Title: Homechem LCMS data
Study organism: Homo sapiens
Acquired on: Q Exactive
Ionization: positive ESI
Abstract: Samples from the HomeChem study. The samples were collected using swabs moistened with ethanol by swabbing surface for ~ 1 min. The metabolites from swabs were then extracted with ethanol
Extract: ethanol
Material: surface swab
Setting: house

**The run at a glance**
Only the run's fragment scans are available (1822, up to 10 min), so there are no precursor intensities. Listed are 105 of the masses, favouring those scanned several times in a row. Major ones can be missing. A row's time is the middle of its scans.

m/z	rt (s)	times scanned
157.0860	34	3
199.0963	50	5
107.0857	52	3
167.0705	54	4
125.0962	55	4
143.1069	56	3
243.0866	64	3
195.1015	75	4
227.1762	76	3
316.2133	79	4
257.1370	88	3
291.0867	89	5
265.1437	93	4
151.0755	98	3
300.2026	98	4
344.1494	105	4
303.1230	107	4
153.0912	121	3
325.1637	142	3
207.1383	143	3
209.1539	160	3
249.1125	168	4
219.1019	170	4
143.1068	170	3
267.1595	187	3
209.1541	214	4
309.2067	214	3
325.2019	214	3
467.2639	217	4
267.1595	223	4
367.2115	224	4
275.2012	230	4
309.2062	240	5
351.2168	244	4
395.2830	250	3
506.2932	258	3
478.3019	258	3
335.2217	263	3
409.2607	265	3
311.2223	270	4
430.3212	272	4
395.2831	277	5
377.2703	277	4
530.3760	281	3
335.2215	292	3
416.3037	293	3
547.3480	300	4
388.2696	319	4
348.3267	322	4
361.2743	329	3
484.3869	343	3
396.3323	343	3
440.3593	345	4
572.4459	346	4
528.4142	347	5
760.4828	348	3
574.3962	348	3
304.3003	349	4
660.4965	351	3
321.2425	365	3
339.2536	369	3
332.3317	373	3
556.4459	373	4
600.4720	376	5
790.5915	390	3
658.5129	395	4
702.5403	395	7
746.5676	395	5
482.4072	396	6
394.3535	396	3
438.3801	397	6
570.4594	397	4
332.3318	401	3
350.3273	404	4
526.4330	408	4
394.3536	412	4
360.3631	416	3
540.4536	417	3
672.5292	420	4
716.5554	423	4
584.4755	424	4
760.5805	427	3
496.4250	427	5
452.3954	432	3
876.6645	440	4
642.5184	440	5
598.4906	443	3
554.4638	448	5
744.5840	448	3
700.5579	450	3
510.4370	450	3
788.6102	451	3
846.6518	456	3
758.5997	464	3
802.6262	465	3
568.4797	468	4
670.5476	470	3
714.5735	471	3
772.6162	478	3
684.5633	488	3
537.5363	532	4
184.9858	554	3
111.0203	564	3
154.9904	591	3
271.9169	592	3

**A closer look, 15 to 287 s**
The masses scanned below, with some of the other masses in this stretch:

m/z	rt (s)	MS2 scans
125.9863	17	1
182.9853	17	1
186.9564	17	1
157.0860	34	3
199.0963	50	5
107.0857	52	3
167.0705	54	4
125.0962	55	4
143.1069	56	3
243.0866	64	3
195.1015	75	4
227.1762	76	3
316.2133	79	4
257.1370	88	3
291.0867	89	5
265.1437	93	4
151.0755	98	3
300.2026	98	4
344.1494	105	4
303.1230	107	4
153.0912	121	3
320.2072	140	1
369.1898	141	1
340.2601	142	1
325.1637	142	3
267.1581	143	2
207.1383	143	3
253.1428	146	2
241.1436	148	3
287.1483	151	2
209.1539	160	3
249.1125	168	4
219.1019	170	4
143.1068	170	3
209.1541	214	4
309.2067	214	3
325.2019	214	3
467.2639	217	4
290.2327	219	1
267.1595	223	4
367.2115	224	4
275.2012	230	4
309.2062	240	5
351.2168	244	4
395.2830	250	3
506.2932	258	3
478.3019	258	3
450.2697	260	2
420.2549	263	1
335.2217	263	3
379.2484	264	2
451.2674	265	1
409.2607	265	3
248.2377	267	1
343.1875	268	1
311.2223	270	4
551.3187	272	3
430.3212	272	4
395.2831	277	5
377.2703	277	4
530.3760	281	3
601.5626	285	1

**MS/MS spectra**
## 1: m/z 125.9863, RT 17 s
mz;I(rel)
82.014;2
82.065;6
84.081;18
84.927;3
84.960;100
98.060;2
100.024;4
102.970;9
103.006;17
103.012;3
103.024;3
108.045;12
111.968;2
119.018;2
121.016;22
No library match. Formula: undetermined.

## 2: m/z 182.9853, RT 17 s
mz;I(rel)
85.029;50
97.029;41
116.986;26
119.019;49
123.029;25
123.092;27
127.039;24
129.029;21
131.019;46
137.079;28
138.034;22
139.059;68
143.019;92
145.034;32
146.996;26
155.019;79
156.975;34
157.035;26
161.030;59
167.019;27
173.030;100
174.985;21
Reads as inorganic or metal-containing ion. This scan alone may not settle the call.

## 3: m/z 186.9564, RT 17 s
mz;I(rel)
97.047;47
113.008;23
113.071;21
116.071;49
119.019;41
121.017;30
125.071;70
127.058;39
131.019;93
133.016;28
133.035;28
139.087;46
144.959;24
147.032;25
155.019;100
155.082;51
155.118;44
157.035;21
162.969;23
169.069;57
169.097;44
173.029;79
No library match. Formula: undetermined.

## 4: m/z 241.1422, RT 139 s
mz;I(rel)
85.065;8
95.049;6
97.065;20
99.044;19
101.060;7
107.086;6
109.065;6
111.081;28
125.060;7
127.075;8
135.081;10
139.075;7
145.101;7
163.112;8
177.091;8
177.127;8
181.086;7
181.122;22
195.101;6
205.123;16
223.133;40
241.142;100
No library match. Formula: undetermined. Precursor loses C2H6O to 195.101. Low-mass fragments fit 163.112 C11H15O+, 135.081 C9H11O+, 127.075 C7H11O2+, 125.060 C7H9O2+, 111.081 C7H11O+, 109.065 C7H9O+, 107.086 C8H11+, 101.060 C5H9O2+, 99.044 C5H7O2+, 97.065 C6H9O+, 95.049 C6H7O+, 85.065 C5H9O+.

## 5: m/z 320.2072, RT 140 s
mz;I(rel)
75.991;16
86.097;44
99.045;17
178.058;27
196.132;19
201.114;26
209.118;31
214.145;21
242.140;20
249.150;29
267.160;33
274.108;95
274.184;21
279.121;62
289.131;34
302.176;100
Tentative composition C15H30NO6+. Another ion of the same compound would help confirm this.

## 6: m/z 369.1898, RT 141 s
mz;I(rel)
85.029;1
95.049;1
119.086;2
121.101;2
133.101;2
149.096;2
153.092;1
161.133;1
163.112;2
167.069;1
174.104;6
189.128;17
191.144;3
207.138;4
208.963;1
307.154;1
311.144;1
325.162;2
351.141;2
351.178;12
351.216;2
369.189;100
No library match. Ranked ion formulas (unconfirmed): C17H30NaO7+ 0.47. Precursor loses H2O to 351.178. Low-mass fragments fit 161.133 C12H17+, 153.092 C9H13O2+, 149.096 C10H13O+, 133.101 C10H13+, 121.101 C9H13+, 119.086 C9H11+, 95.049 C6H7O+, 85.029 C4H5O2+.

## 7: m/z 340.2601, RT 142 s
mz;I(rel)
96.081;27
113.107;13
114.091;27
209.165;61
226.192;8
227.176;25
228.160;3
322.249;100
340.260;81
Likely O=C1CCCCCNC(=O)CCCCCNC(=O)CCCCCN1 (C18H33N3O3, [M+H]+). Class: Lactams.
Structure candidates for C18H33N3O3 [M+H]+, most likely first:
- O=C1CCCCCNC(=O)CCCCCNC(=O)CCCCCN1 (0.75)
- something else (0.25)
Peak assignments:
- m/z 96.081 C6H10N+
- m/z 113.107 C6H13N2+
- m/z 114.091 C6H12NO+
- m/z 209.165 C12H21N2O+
- m/z 226.192 C12H24N3O+
- m/z 227.176 C12H23N2O2+
- m/z 322.249 C18H32N3O2+ (H2O lost)
- m/z 340.260 C18H34N3O3+ precursor

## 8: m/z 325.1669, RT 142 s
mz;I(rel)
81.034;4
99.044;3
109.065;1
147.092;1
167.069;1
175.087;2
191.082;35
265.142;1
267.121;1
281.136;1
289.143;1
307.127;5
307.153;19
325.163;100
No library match. Formula: undetermined. Low-mass fragments fit 99.044 C5H7O2+, 81.034 C5H5O+.

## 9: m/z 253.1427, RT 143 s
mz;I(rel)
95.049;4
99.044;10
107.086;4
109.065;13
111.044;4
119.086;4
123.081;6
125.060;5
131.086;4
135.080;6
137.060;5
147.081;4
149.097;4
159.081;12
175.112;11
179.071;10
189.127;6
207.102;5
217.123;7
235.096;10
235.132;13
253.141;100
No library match. Formula: undetermined. Precursor loses H2O to 235.132, CH2O2 + H2O to 189.127, C6H10O4 to 107.086. Low-mass fragments fit 149.097 C10H13O+, 135.080 C9H11O+, 131.086 C10H11+, 125.060 C7H9O2+, 123.081 C8H11O+, 119.086 C9H11+, 111.044 C6H7O2+, 109.065 C7H9O+, 107.086 C8H11+, 99.044 C5H7O2+, 95.049 C6H7O+.

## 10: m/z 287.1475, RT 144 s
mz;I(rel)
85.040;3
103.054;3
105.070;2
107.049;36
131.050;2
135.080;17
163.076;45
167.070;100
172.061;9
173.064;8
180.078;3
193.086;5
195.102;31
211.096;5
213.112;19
Tentatively COc1cc(CCCO)cc(OC)c1OC(CO)CO (C14H22O6, [M+H]+). Class: Benzene and substituted derivatives.
Structure candidates for C14H22O6 [M+H]+, most likely first:
- COc1cc(CCCO)cc(OC)c1OC(CO)CO (0.67)
- something else (0.33)
Peak assignments:
- m/z 107.049 C7H7O+
- m/z 135.080 C9H11O+
- m/z 167.070 C9H11O3+
- m/z 193.086 C11H13O3+
- m/z 195.102 C11H15O3+ (C3H8O3 lost)
- m/z 211.096 C11H15O4+ (C3H8O2 lost)
- m/z 213.112 C11H17O4+ (C3H6O2 lost)

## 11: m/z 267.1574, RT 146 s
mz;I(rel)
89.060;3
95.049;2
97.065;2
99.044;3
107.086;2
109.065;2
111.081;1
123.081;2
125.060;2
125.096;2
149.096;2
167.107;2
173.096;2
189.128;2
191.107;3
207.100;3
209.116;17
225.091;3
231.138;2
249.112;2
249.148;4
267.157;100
Tentative composition C13H24NaO4+. This scan alone may not settle the call.
Structure candidates for C13H24O4 [M+Na]+, most likely first:
- 6-(1-hydroxybutyl)-2,2,6-trimethyloxane-3-carboxylic acid, CCCC(O)C1(C)CCC(C(=O)O)C(C)(C)O1 (0.23)
- CC(C)C(O)C1(C)CCC(C(=O)O)C(C)(C)O1 (0.08)
- COC(=O)C1CCC(C)(C(C)(C)O)OC1(C)C (0.03)
- something else (0.66)
Peak assignments:
- m/z 89.060 C4H9O2+
- m/z 95.049 C6H7O+
- m/z 97.065 C6H9O+
- m/z 99.044 C5H7O2+
- m/z 107.086 C8H11+
- m/z 109.065 C7H9O+
- m/z 111.081 C7H11O+
- m/z 123.081 C8H11O+
- m/z 125.060 C7H9O2+
- m/z 125.096 C8H13O+
- m/z 149.096 C10H13O+
- m/z 167.107 C10H15O2+
- m/z 189.128 C13H17O+
- m/z 207.100 C10H16NaO3+ (C3H8O lost)
- m/z 209.116 C10H18NaO3+ (C3H6O lost)
- m/z 267.157 C13H24NaO4+ precursor

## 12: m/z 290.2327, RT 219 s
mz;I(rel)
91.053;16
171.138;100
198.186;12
Tentative composition C15H32NO4+.
Peak assignments:
- m/z 171.138 C10H19O2+
- m/z 198.186 C12H24NO+ (C3H8O3 lost)

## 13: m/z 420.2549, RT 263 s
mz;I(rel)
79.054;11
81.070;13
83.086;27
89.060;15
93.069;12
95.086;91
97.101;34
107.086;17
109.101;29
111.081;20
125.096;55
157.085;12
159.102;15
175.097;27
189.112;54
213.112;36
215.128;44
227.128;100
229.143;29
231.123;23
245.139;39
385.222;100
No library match. Formula: undetermined. Low-mass fragments fit 159.102 C8H15O3+, 125.096 C8H13O+, 111.081 C7H11O+, 109.101 C8H13+, 107.086 C8H11+, 97.101 C7H13+, 95.086 C7H11+, 93.069 C7H9+, 89.060 C4H9O2+, 83.086 C6H11+, 81.070 C6H9+, 79.054 C6H7+.

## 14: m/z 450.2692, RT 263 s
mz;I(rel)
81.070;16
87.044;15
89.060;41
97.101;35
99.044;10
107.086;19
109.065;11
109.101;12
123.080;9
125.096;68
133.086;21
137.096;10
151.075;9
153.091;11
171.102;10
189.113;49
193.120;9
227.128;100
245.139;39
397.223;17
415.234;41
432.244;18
Tentative composition C21H40NO9+.
Peak assignments:
- m/z 81.070 C6H9+
- m/z 87.044 C4H7O2+
- m/z 89.060 C4H9O2+
- m/z 97.101 C7H13+
- m/z 99.044 C5H7O2+
- m/z 107.086 C8H11+
- m/z 109.065 C7H9O+
- m/z 109.101 C8H13+
- m/z 123.080 C8H11O+
- m/z 125.096 C8H13O+
- m/z 133.086 C6H13O3+
- m/z 137.096 C9H13O+
- m/z 151.075 C9H11O2+
- m/z 153.091 C9H13O2+
- m/z 171.102 C9H15O3+
- m/z 189.113 C9H17O4+
- m/z 227.128 C12H19O4+
- m/z 245.139 C12H21O5+
- m/z 397.223 C21H33O7+ (2 H2O + NH3 lost)
- m/z 415.234 C21H35O8+ (H2O + NH3 lost)

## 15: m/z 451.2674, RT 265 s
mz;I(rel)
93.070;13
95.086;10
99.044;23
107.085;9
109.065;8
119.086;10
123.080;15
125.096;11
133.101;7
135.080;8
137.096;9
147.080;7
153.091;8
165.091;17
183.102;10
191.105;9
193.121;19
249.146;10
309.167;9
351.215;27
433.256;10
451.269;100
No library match. Ranked ion formulas (unconfirmed): C23H40NaO7+ 0.59. If right, neutral C23H40O7, [M+Na]+. If C23H40NaO7+: fragments: 433.256 C23H38NaO6+, 351.215 C18H32NaO5+, 309.167 C15H26NaO5+, 249.146 C13H22NaO3+, 193.121 C10H18NaO2+, 191.105 C10H16NaO2+, 183.102 C10H15O3+, 165.091 C10H13O2+, 153.091 C9H13O2+, 147.080 C10H11O+, 137.096 C9H13O+, 135.080 C9H11O+, 133.101 C10H13+, 125.096 C8H13O+, 123.080 C8H11O+, 119.086 C9H11+, 109.065 C7H9O+, 107.085 C8H11+, 99.044 C5H7O2+, 95.086 C7H11+, 93.070 C7H9+. Precursor loses H2O to 433.256.

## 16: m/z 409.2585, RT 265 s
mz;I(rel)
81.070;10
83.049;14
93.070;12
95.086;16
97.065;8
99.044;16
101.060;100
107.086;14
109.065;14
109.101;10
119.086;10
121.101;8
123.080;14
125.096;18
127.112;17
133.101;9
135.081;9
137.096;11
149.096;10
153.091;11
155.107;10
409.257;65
Tentative composition C23H37O6+. The call may need more than this one scan.
Peak assignments:
- m/z 81.070 C6H9+
- m/z 83.049 C5H7O+
- m/z 93.070 C7H9+
- m/z 95.086 C7H11+
- m/z 97.065 C6H9O+
- m/z 99.044 C5H7O2+
- m/z 101.060 C5H9O2+
- m/z 107.086 C8H11+
- m/z 109.065 C7H9O+
- m/z 109.101 C8H13+
- m/z 119.086 C9H11+
- m/z 121.101 C9H13+
- m/z 123.080 C8H11O+
- m/z 125.096 C8H13O+
- m/z 127.112 C8H15O+
- m/z 133.101 C10H13+
- m/z 135.081 C9H11O+
- m/z 137.096 C9H13O+
- m/z 149.096 C10H13O+
- m/z 153.091 C9H13O2+
- m/z 155.107 C9H15O2+
- m/z 409.257 C23H37O6+ precursor

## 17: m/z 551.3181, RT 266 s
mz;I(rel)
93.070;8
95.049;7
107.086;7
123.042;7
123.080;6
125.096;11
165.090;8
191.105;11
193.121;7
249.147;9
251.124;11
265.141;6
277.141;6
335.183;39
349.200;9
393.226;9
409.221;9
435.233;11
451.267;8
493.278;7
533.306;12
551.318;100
Tentative composition C28H48NaO9+. This scan alone may not settle the call.
Peak assignments:
- m/z 93.070 C7H9+
- m/z 95.049 C6H7O+
- m/z 107.086 C8H11+
- m/z 123.042 C5H8NaO2+
- m/z 123.080 C8H11O+
- m/z 125.096 C8H13O+
- m/z 165.090 C8H14NaO2+
- m/z 191.105 C10H16NaO2+
- m/z 193.121 C10H18NaO2+
- m/z 249.147 C13H22NaO3+
- m/z 265.141 C13H22NaO4+
- m/z 277.141 C14H22NaO4+
- m/z 335.183 C17H28NaO5+
- m/z 349.200 C18H30NaO5+
- m/z 393.226 C20H34NaO6+
- m/z 451.267 C23H40NaO7+
- m/z 493.278 C25H42NaO8+ (C3H6O lost)
- m/z 551.318 C28H48NaO9+ precursor

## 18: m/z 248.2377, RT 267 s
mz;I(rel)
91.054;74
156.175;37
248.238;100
Tentatively Benzyl-dimethyl-octylammonium, CCCCCCCC[N+](C)(C)Cc1ccccc1 (C17H30N, [M]+). Class: Benzene and substituted derivatives.
Structure candidates for C17H30N [M]+, most likely first:
- Benzyl-dimethyl-octylammonium, CCCCCCCC[N+](C)(C)Cc1ccccc1 (0.64)
- something else (0.36)
Peak assignments:
- m/z 91.054 C7H7+
- m/z 156.175 C10H22N+ (C7H8 lost)
- m/z 248.238 C17H30N+ precursor

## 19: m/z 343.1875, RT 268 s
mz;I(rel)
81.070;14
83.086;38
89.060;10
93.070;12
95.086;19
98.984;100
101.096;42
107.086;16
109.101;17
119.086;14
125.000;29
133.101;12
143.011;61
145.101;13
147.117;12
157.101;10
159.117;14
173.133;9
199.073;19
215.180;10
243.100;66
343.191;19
Tentatively bis(2-butoxyethyl) 2-hydroxyethyl phosphate, CCCCOCCOP(=O)(OCCO)OCCOCCCC (C14H31O7P, [M+H]+). Class: Organic phosphoric acids and derivatives.
Structure candidates for C14H31O7P [M+H]+, most likely first:
- bis(2-butoxyethyl) 2-hydroxyethyl phosphate, CCCCOCCOP(=O)(OCCO)OCCOCCCC (0.56)
- CCCCOCCOCCOP(=O)(O)OCCOCCCC (in silico) (0.05)
- something else (0.39)
Peak assignments:
- m/z 81.070 C6H9+
- m/z 83.086 C6H11+
- m/z 89.060 C4H9O2+
- m/z 93.070 C7H9+
- m/z 95.086 C7H11+
- m/z 98.984 H4O4P+
- m/z 101.096 C6H13O+
- m/z 107.086 C8H11+
- m/z 109.101 C8H13+
- m/z 119.086 C9H11+
- m/z 125.000 C2H6O4P+
- m/z 133.101 C10H13+
- m/z 143.011 C2H8O5P+
- m/z 145.101 C11H13+
- m/z 147.117 C11H15+
- m/z 157.101 C12H13+
- m/z 159.117 C12H15+
- m/z 173.133 C13H17+
- m/z 199.073 C6H16O5P+
- m/z 243.100 C8H20O6P+
- m/z 343.191 C14H32O7P+ precursor

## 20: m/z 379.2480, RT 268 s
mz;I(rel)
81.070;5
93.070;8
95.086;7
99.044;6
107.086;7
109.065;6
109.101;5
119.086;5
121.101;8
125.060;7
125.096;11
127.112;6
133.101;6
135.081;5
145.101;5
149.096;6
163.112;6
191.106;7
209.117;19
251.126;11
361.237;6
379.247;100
C22H35O5+; most likely C22H34O5 as [M+H]+. No structure assigned.
Peak assignments:
- m/z 81.070 C6H9+
- m/z 93.070 C7H9+
- m/z 95.086 C7H11+
- m/z 99.044 C5H7O2+
- m/z 107.086 C8H11+
- m/z 109.065 C7H9O+
- m/z 109.101 C8H13+
- m/z 119.086 C9H11+
- m/z 121.101 C9H13+
- m/z 125.060 C7H9O2+
- m/z 125.096 C8H13O+
- m/z 127.112 C8H15O+
- m/z 133.101 C10H13+
- m/z 135.081 C9H11O+
- m/z 145.101 C11H13+
- m/z 149.096 C10H13O+
- m/z 163.112 C11H15O+
- m/z 191.106 C12H15O2+
- m/z 209.117 C12H17O3+
- m/z 361.237 C22H33O4+ (H2O lost)
- m/z 379.247 C22H35O5+ precursor

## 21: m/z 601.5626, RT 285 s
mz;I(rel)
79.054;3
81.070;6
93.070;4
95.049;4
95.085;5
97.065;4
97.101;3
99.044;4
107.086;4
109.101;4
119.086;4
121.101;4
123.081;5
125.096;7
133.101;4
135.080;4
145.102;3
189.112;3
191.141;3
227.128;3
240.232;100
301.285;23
Tentative composition C34H73N4O4+.
Peak assignments:
- m/z 81.070 C6H9+
- m/z 95.085 C7H11+
- m/z 99.044 C5H7O2+
- m/z 107.086 C8H11+
- m/z 121.101 C9H13+
- m/z 123.081 C8H11O+
- m/z 125.096 C8H13O+
- m/z 240.232 C15H30NO+
- m/z 301.285 C17H37N2O2+

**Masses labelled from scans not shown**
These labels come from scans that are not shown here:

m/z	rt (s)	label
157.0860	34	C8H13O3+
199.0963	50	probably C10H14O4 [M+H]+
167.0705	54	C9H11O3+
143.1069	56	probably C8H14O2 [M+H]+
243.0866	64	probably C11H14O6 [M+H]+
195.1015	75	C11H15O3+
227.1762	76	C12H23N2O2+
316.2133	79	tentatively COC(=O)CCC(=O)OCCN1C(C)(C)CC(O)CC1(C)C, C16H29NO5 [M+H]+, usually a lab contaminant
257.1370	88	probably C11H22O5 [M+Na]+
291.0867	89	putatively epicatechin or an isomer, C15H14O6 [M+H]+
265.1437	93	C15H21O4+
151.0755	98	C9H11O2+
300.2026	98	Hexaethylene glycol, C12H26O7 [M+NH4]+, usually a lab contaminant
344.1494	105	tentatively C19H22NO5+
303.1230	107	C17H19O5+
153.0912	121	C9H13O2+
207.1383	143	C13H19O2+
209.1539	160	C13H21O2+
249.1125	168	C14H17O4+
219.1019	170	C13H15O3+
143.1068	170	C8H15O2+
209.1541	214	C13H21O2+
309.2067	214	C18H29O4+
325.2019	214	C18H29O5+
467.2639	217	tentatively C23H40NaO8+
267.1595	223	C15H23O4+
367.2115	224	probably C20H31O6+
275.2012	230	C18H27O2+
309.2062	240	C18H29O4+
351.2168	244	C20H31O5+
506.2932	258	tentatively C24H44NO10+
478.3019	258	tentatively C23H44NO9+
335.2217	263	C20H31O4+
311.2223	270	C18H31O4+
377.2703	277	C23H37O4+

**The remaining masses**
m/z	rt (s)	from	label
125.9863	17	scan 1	unassigned
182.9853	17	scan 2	probably an inorganic or metal-containing ion
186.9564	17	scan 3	unassigned
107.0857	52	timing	probably [M+H-2H2O]+ of the molecule that gives 143.1069 (C8H14O2)
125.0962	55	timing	probably [M+H-H2O]+ of the molecule that gives 143.1069 (C8H14O2)
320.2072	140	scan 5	tentatively C15H30NO6+
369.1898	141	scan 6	unassigned
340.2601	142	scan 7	likely O=C1CCCCCNC(=O)CCCCCNC(=O)CCCCCN1, C18H33N3O3 [M+H]+, usually a lab contaminant
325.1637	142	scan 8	unassigned
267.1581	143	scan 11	tentatively C13H24NaO4+
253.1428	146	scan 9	unassigned
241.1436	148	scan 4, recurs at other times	unassigned (perhaps background, or a peak's tail)
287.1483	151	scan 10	tentatively COc1cc(CCCO)cc(OC)c1OC(CO)CO, C14H22O6 [M+H]+
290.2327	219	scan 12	tentatively C15H32NO4+
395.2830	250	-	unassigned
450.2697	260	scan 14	tentatively C21H40NO9+
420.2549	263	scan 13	unassigned
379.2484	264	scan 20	probably C22H34O5 [M+H]+
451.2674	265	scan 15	unassigned
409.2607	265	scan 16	tentatively C23H37O6+
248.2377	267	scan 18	tentatively Benzyl-dimethyl-octylammonium, C17H30N [M]+, usually a lab contaminant
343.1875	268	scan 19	tentatively bis(2-butoxyethyl) 2-hydroxyethyl phosphate, C14H31O7P [M+H]+, usually a lab contaminant
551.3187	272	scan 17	tentatively C28H48NaO9+
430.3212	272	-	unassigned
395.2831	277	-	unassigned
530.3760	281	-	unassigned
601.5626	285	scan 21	tentatively C34H73N4O4+

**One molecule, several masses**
- At 56 s, 3 masses probably come from one molecule, C8H14O2: 143.1069 [M+H]+, 125.0962 [M+H-H2O]+ and 107.0857 [M+H-2H2O]+.